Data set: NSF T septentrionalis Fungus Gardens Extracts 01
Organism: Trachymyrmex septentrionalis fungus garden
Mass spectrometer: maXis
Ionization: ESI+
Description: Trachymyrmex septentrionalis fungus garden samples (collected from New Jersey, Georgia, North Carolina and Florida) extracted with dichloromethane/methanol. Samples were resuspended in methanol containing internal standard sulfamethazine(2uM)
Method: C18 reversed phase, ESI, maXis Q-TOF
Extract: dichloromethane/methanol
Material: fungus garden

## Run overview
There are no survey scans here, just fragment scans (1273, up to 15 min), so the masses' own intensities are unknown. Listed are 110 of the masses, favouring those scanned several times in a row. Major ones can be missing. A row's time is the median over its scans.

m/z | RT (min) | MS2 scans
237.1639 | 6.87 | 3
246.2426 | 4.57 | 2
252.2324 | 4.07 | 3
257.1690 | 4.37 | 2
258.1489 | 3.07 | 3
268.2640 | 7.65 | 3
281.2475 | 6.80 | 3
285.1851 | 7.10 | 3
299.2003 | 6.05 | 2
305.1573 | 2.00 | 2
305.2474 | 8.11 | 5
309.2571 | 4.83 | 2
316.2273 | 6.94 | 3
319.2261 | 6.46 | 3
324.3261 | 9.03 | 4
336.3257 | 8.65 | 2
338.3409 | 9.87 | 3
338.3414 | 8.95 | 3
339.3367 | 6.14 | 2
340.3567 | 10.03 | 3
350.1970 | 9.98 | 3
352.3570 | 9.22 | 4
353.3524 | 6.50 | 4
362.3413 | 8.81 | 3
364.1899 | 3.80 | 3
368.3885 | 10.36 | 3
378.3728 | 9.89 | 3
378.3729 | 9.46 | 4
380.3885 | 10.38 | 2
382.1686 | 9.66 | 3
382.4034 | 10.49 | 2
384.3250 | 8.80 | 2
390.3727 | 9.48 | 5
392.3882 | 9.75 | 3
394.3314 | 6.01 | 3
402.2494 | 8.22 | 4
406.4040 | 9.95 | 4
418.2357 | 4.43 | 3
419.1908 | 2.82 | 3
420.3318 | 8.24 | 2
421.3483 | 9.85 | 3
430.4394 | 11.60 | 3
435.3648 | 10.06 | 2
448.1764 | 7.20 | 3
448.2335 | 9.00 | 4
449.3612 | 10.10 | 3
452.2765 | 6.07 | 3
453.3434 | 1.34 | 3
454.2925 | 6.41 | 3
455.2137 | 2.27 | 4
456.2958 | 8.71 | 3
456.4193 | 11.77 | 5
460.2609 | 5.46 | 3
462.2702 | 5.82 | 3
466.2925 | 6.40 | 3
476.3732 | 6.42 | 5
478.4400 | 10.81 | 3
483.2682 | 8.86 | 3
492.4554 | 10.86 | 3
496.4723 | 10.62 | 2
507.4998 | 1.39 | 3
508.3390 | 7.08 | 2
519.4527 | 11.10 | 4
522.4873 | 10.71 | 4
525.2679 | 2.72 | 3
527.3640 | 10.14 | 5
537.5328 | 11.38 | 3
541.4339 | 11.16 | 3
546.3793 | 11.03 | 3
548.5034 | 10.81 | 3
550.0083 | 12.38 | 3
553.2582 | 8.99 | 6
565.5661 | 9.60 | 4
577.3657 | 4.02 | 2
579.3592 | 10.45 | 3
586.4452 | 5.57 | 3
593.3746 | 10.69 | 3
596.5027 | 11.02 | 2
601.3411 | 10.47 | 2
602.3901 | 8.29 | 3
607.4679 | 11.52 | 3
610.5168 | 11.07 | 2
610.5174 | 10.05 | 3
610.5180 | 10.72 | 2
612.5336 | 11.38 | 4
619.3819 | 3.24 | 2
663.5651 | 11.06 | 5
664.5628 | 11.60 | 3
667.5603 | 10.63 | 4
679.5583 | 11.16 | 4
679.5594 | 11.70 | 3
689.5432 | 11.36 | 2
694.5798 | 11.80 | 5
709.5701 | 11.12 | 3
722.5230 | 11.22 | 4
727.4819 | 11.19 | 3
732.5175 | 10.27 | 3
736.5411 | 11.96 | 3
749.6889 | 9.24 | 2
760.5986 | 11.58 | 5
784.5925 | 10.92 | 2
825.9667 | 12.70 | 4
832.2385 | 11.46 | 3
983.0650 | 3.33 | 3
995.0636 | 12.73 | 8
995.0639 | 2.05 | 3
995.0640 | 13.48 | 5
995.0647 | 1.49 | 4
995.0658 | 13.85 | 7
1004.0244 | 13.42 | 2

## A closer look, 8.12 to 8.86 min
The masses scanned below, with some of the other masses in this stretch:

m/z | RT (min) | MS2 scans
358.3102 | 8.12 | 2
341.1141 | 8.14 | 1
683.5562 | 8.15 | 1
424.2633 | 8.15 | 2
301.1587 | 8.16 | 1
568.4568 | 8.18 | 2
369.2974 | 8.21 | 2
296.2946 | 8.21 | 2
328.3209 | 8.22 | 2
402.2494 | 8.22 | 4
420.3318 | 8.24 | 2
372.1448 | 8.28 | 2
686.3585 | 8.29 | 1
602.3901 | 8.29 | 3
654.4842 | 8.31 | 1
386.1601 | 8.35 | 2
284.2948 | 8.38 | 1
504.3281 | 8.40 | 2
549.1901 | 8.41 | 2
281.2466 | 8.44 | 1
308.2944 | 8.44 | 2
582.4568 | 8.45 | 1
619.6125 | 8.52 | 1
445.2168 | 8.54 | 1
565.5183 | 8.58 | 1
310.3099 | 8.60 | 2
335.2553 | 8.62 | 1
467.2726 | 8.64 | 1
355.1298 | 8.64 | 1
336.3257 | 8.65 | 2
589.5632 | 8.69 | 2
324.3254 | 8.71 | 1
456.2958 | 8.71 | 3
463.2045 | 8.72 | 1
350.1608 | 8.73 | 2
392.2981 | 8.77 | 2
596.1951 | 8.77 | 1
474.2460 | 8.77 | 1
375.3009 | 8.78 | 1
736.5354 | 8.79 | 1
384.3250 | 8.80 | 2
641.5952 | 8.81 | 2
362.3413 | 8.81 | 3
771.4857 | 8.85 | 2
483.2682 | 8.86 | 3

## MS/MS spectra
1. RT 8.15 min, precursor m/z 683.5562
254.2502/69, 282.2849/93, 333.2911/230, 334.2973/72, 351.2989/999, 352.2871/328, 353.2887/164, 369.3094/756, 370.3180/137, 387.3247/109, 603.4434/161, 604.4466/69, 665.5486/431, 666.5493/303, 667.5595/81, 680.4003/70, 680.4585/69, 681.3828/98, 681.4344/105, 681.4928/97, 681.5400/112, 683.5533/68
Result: Tentative formulas, best first: C39H75N2O7+ 0.85. Top candidate: [M+H]+ of C39H74N2O7. If C39H75N2O7+: assigned product ions: 665.5486 C39H73N2O6+, 369.3094 C21H41N2O3+, 351.2989 C21H39N2O2+, 333.2911 C21H37N2O+. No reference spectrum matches.

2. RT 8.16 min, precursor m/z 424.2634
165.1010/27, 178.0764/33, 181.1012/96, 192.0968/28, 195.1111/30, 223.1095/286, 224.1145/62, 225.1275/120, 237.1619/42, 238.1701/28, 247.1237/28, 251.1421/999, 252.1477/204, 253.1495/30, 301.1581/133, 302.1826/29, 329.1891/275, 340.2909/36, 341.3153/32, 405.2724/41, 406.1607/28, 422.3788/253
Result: C30H34NO+; most likely C30H30O as [M+NH4]+. No structure assigned. (p = 0.89).
Fragment ions:
  329.1891 = C24H25O+
  301.1581 = C22H21O+
  251.1421 = C18H19O+
  225.1275 = C16H17O+
  181.1012 = C14H13+
Structure candidates for C30H30O [M+NH4]+, most likely first:
  2,4,6-tris(1-phenylethyl)phenol, CC(c1ccccc1)c1cc(C(C)c2ccccc2)c(O)c(C(C)c2ccccc2)c1 (0.29)
  2,3,6-tris(1-phenylethyl)phenol, CC(c1ccccc1)c1ccc(C(C)c2ccccc2)c(C(C)c2ccccc2)c1O (0.08)
  2,4,5-tris(1-phenylethyl)phenol, CC(c1ccccc1)c1cc(C(C)c2ccccc2)c(C(C)c2ccccc2)cc1O (0.07)
  other (0.56)

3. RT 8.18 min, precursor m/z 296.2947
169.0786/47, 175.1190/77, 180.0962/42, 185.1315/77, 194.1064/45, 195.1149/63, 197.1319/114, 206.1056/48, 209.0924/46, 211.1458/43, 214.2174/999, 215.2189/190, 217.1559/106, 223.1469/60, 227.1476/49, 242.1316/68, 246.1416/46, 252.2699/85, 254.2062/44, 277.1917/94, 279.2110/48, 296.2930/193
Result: C19H38NO+; most likely C19H37NO as [M+H]+. No structure assigned. (p = 0.81).
Fragment ions:
  296.2930 = C19H38NO+ precursor
  214.2174 = C13H28NO+

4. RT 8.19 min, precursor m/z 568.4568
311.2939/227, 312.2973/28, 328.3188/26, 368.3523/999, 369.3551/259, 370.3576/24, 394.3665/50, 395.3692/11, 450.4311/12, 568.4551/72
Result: C33H62NO6+; most likely C33H61NO6 as [M+H]+. No structure assigned. (p = 0.84).
Fragment ions:
  568.4551 = C33H62NO6+ precursor
  394.3665 = C25H48NO2+
  368.3523 = C23H46NO2+
  311.2939 = C20H39O2+
Structure candidates for C33H61NO6 [M+H]+, most likely first:
  CCCCCCCCCCCCCCCCCC(=O)OCCN1C(C)(C)CC(OC(=O)CCC(=O)O)CC1(C)C (in silico) (0.21)
  other (0.79)

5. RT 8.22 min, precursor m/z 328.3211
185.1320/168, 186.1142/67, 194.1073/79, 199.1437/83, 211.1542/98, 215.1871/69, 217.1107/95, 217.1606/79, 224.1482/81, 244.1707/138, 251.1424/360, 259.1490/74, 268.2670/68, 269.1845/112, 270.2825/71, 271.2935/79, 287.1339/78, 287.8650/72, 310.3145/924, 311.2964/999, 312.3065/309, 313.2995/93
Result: Ion formula C20H42NO2+; adduct and structure open.

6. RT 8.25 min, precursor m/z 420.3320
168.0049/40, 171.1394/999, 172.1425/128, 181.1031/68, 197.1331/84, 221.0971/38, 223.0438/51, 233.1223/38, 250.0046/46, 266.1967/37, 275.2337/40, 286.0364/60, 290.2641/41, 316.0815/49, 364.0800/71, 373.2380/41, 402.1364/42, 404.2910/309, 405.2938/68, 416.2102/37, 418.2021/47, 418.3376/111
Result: Ion formula probably C22H46NO6+. A better scan would help confirm this.

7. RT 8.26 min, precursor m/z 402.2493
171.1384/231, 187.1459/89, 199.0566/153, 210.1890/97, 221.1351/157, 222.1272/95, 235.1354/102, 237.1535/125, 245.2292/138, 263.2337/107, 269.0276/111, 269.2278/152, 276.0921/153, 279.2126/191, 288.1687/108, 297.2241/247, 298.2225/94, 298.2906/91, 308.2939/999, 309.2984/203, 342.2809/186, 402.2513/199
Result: No confident formula. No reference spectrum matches.

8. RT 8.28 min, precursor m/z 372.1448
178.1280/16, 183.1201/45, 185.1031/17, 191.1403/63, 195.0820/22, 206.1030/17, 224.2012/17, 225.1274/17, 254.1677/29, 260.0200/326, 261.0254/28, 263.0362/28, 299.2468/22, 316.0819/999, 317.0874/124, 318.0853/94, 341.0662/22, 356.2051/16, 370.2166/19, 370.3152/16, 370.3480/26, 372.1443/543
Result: C21H26NOS2+; most likely C21H25NOS2 as [M+H]+. No structure assigned. (p = 0.90).
Fragment ions:
  372.1443 = C21H26NOS2+ precursor
  316.0819 = C17H18NOS2+
  260.0200 = C13H10NOS2+
  183.1201 = C11H19S+
Structure candidates for C21H25NOS2 [M+H]+, most likely first:
  CC(C)(C)c1cc(Sc2nc3ccccc3s2)cc(C(C)(C)C)c1O (in silico) (0.19)
  CC(C)(C)c1cc(Sc2nc3ccccc3s2)c(O)c(C(C)(C)C)c1 (in silico) (0.04)
  other (0.77)

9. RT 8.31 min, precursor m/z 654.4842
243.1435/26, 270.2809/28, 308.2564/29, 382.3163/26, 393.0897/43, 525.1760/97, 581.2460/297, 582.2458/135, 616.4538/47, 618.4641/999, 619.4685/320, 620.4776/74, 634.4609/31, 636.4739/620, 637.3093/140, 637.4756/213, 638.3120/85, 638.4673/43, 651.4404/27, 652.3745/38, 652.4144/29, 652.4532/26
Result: Precursor loses H2O to 636.4739, 2 H2O to 618.4641. Tentative formulas, best first: C39H64N3O5+ 0.58. Top candidate: [M+H]+ of C39H63N3O5. If C39H64N3O5+: fragments: 636.4739 C39H62N3O4+, 618.4641 C39H60N3O3+. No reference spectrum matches.

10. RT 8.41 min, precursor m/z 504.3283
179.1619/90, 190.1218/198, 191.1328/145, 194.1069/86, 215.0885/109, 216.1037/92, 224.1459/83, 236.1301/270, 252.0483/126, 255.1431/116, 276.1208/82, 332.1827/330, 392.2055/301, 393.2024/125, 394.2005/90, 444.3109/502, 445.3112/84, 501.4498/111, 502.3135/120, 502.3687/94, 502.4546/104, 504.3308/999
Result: Ion formula C27H47NNaO6+; adduct and structure open. A better scan would help confirm this.

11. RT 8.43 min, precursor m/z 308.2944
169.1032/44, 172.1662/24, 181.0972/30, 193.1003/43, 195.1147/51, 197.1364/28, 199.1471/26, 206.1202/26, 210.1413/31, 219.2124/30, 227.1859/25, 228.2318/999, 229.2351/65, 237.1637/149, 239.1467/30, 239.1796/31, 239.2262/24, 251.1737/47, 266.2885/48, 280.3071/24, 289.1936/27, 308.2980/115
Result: Ion formula probably C20H38NO+. (p = 0.85).
Fragment ions:
  308.2980 = C20H38NO+ precursor
  228.2318 = C14H30NO+

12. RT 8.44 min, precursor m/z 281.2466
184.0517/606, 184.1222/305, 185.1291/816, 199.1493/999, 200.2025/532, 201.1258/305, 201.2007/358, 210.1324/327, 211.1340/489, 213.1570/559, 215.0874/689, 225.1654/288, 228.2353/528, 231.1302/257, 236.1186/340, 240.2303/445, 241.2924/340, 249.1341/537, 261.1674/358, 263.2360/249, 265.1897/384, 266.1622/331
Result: Ion formula probably C18H33O2+. Some main peaks are unassigned, so the spectrum may be mixed.

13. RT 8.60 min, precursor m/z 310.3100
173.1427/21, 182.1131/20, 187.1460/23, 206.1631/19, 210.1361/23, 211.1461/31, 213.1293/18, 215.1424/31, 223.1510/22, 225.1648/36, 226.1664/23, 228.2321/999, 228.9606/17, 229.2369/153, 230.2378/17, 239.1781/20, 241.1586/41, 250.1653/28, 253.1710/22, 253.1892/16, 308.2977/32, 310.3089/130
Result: C20H40NO+; most likely C20H39NO as [M+H]+. No structure assigned. A better scan would help confirm this. (p = 0.75).
Fragment ions:
  310.3089 = C20H40NO+ precursor
  228.2321 = C14H30NO+
Structure candidates for C20H39NO [M+H]+, most likely first:
  N-cyclohexyltetradecanamide, CCCCCCCCCCCCCC(=O)NC1CCCCC1 (0.28)
  other (0.72)

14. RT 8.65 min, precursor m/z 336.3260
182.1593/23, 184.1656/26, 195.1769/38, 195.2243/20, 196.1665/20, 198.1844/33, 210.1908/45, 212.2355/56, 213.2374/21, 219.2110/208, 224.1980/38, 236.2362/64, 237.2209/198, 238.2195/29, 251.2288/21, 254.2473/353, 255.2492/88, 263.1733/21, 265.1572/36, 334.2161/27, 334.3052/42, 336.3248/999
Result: Ion formula C22H42NO+; adduct and structure open. A better scan would help confirm this. (p = 0.91).
Fragment ions:
  336.3248 = C22H42NO+ precursor
  254.2473 = C16H32NO+
  237.2209 = C16H29O+
  236.2362 = C16H30N+
  219.2110 = C16H27+
  198.1844 = C12H24NO+

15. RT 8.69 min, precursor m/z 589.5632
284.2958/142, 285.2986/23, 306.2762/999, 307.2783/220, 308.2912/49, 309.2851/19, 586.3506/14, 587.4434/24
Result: Ion formula probably C36H74N2NaO2+. (p = 0.68).
Fragment ions:
  308.2912 = C18H39NNaO+
  306.2762 = C18H37NNaO+
  284.2958 = C18H38NO+

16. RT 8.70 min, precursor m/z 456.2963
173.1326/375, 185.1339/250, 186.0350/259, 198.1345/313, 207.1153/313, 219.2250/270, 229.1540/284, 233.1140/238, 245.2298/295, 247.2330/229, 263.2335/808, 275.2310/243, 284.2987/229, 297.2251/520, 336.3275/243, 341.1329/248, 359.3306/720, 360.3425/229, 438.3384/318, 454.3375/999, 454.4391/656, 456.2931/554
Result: Ion formula probably C24H42NO7+. A better scan would help confirm this. Some main peaks are unassigned, so the spectrum may be mixed.

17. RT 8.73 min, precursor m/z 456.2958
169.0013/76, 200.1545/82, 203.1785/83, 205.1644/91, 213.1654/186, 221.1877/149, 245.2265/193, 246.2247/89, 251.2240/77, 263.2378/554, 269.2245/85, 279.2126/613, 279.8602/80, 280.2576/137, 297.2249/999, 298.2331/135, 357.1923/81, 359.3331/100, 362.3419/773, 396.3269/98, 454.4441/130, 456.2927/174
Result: Ion formula probably C24H42NO7+.

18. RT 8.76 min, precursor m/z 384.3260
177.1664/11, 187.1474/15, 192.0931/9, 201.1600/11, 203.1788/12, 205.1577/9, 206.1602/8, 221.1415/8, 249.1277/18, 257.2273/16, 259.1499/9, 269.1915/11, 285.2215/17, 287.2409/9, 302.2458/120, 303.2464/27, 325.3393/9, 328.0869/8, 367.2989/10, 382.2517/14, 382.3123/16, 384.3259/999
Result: Ion formula probably C26H42NO+.

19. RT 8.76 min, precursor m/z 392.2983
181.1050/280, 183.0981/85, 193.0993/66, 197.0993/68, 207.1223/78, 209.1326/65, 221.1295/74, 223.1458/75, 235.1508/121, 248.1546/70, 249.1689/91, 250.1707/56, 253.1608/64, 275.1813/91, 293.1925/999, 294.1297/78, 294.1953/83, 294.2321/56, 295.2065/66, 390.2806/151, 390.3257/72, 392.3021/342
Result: Tentative formulas, best first: C24H42NOS+ 0.10. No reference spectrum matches.

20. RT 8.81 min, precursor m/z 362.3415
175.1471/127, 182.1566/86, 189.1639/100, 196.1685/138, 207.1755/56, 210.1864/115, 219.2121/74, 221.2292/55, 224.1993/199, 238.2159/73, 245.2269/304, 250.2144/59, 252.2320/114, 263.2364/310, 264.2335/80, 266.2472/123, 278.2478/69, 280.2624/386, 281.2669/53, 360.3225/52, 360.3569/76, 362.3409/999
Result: A weak lead: FA 18:2 amide of cyclohexylamine, C24H43NO, [M+H]+. (p = 0.52).
Fragment ions:
  362.3409 = C24H44NO+ precursor
  280.2624 = C18H34NO+
  278.2478 = C18H32NO+
  266.2472 = C17H32NO+
  263.2364 = C18H31O+
  252.2320 = C16H30NO+
  245.2269 = C18H29+
  238.2159 = C15H28NO+
  196.1685 = C12H22NO+
  189.1639 = C14H21+
  175.1471 = C13H19+

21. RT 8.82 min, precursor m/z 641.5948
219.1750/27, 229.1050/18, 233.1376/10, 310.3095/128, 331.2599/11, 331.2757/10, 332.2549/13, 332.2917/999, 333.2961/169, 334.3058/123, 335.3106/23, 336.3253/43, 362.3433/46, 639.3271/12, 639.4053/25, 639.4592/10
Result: Ion formula C40H78N2NaO2+; adduct and structure open. (p = 0.94).
Fragment ions:
  336.3253 = C22H42NO+
  332.2917 = C20H39NNaO+
  310.3095 = C20H40NO+

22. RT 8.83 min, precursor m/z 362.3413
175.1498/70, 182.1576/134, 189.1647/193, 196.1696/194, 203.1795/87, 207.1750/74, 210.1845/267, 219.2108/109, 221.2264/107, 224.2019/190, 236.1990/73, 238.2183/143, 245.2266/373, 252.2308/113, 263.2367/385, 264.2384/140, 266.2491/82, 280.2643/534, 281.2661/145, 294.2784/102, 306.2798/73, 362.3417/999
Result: A weak lead: FA 18:2 amide of cyclohexylamine, C24H43NO, [M+H]+. (p = 0.52).
Fragment ions:
  362.3417 = C24H44NO+ precursor
  306.2798 = C20H36NO+
  294.2784 = C19H36NO+
  280.2643 = C18H34NO+
  263.2367 = C18H31O+
  252.2308 = C16H30NO+
  245.2266 = C18H29+
  221.2264 = C16H29+
  219.2108 = C16H27+
  210.1845 = C13H24NO+
  207.1750 = C14H23O+
  203.1795 = C15H23+
  196.1696 = C12H22NO+

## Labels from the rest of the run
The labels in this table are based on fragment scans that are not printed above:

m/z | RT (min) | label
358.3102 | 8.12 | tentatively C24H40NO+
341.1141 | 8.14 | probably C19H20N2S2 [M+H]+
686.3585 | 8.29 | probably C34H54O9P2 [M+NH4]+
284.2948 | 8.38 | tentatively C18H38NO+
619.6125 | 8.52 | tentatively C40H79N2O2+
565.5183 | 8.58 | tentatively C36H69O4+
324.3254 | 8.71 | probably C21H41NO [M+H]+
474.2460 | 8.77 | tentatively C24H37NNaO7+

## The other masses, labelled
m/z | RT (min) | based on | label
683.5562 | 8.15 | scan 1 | unassigned
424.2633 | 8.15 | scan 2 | probably C30H30O [M+NH4]+
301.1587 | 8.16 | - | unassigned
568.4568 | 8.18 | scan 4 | probably C33H61NO6 [M+H]+
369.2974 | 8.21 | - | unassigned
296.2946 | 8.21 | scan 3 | probably C19H37NO [M+H]+
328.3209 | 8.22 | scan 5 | probably C20H42NO2+
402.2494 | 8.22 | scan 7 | unassigned
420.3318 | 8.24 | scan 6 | tentatively C22H46NO6+
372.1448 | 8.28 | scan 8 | probably C21H25NOS2 [M+H]+
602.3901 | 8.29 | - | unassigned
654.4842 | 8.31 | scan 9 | unassigned
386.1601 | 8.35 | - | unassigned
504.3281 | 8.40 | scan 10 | probably C27H47NNaO6+
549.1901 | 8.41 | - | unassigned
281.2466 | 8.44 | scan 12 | tentatively C18H33O2+ (the spectrum may be mixed)
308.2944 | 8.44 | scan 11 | tentatively C20H38NO+
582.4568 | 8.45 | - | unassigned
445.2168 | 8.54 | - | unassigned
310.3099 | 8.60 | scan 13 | probably C20H39NO [M+H]+
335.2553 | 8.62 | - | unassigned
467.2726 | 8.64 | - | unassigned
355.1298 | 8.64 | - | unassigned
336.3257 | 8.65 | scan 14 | probably C22H42NO+
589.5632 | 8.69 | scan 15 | tentatively C36H74N2NaO2+
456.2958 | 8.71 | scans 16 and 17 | tentatively C24H42NO7+ (the spectrum may be mixed)
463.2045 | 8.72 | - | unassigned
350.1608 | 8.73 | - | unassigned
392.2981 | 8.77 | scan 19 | unassigned
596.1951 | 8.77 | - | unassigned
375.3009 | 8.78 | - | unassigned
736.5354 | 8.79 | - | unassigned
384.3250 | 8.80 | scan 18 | tentatively C26H42NO+
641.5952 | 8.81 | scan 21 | C40H78N2NaO2+
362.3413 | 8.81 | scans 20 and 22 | tentatively FA 18:2 amide of cyclohexylamine, C24H43NO [M+H]+
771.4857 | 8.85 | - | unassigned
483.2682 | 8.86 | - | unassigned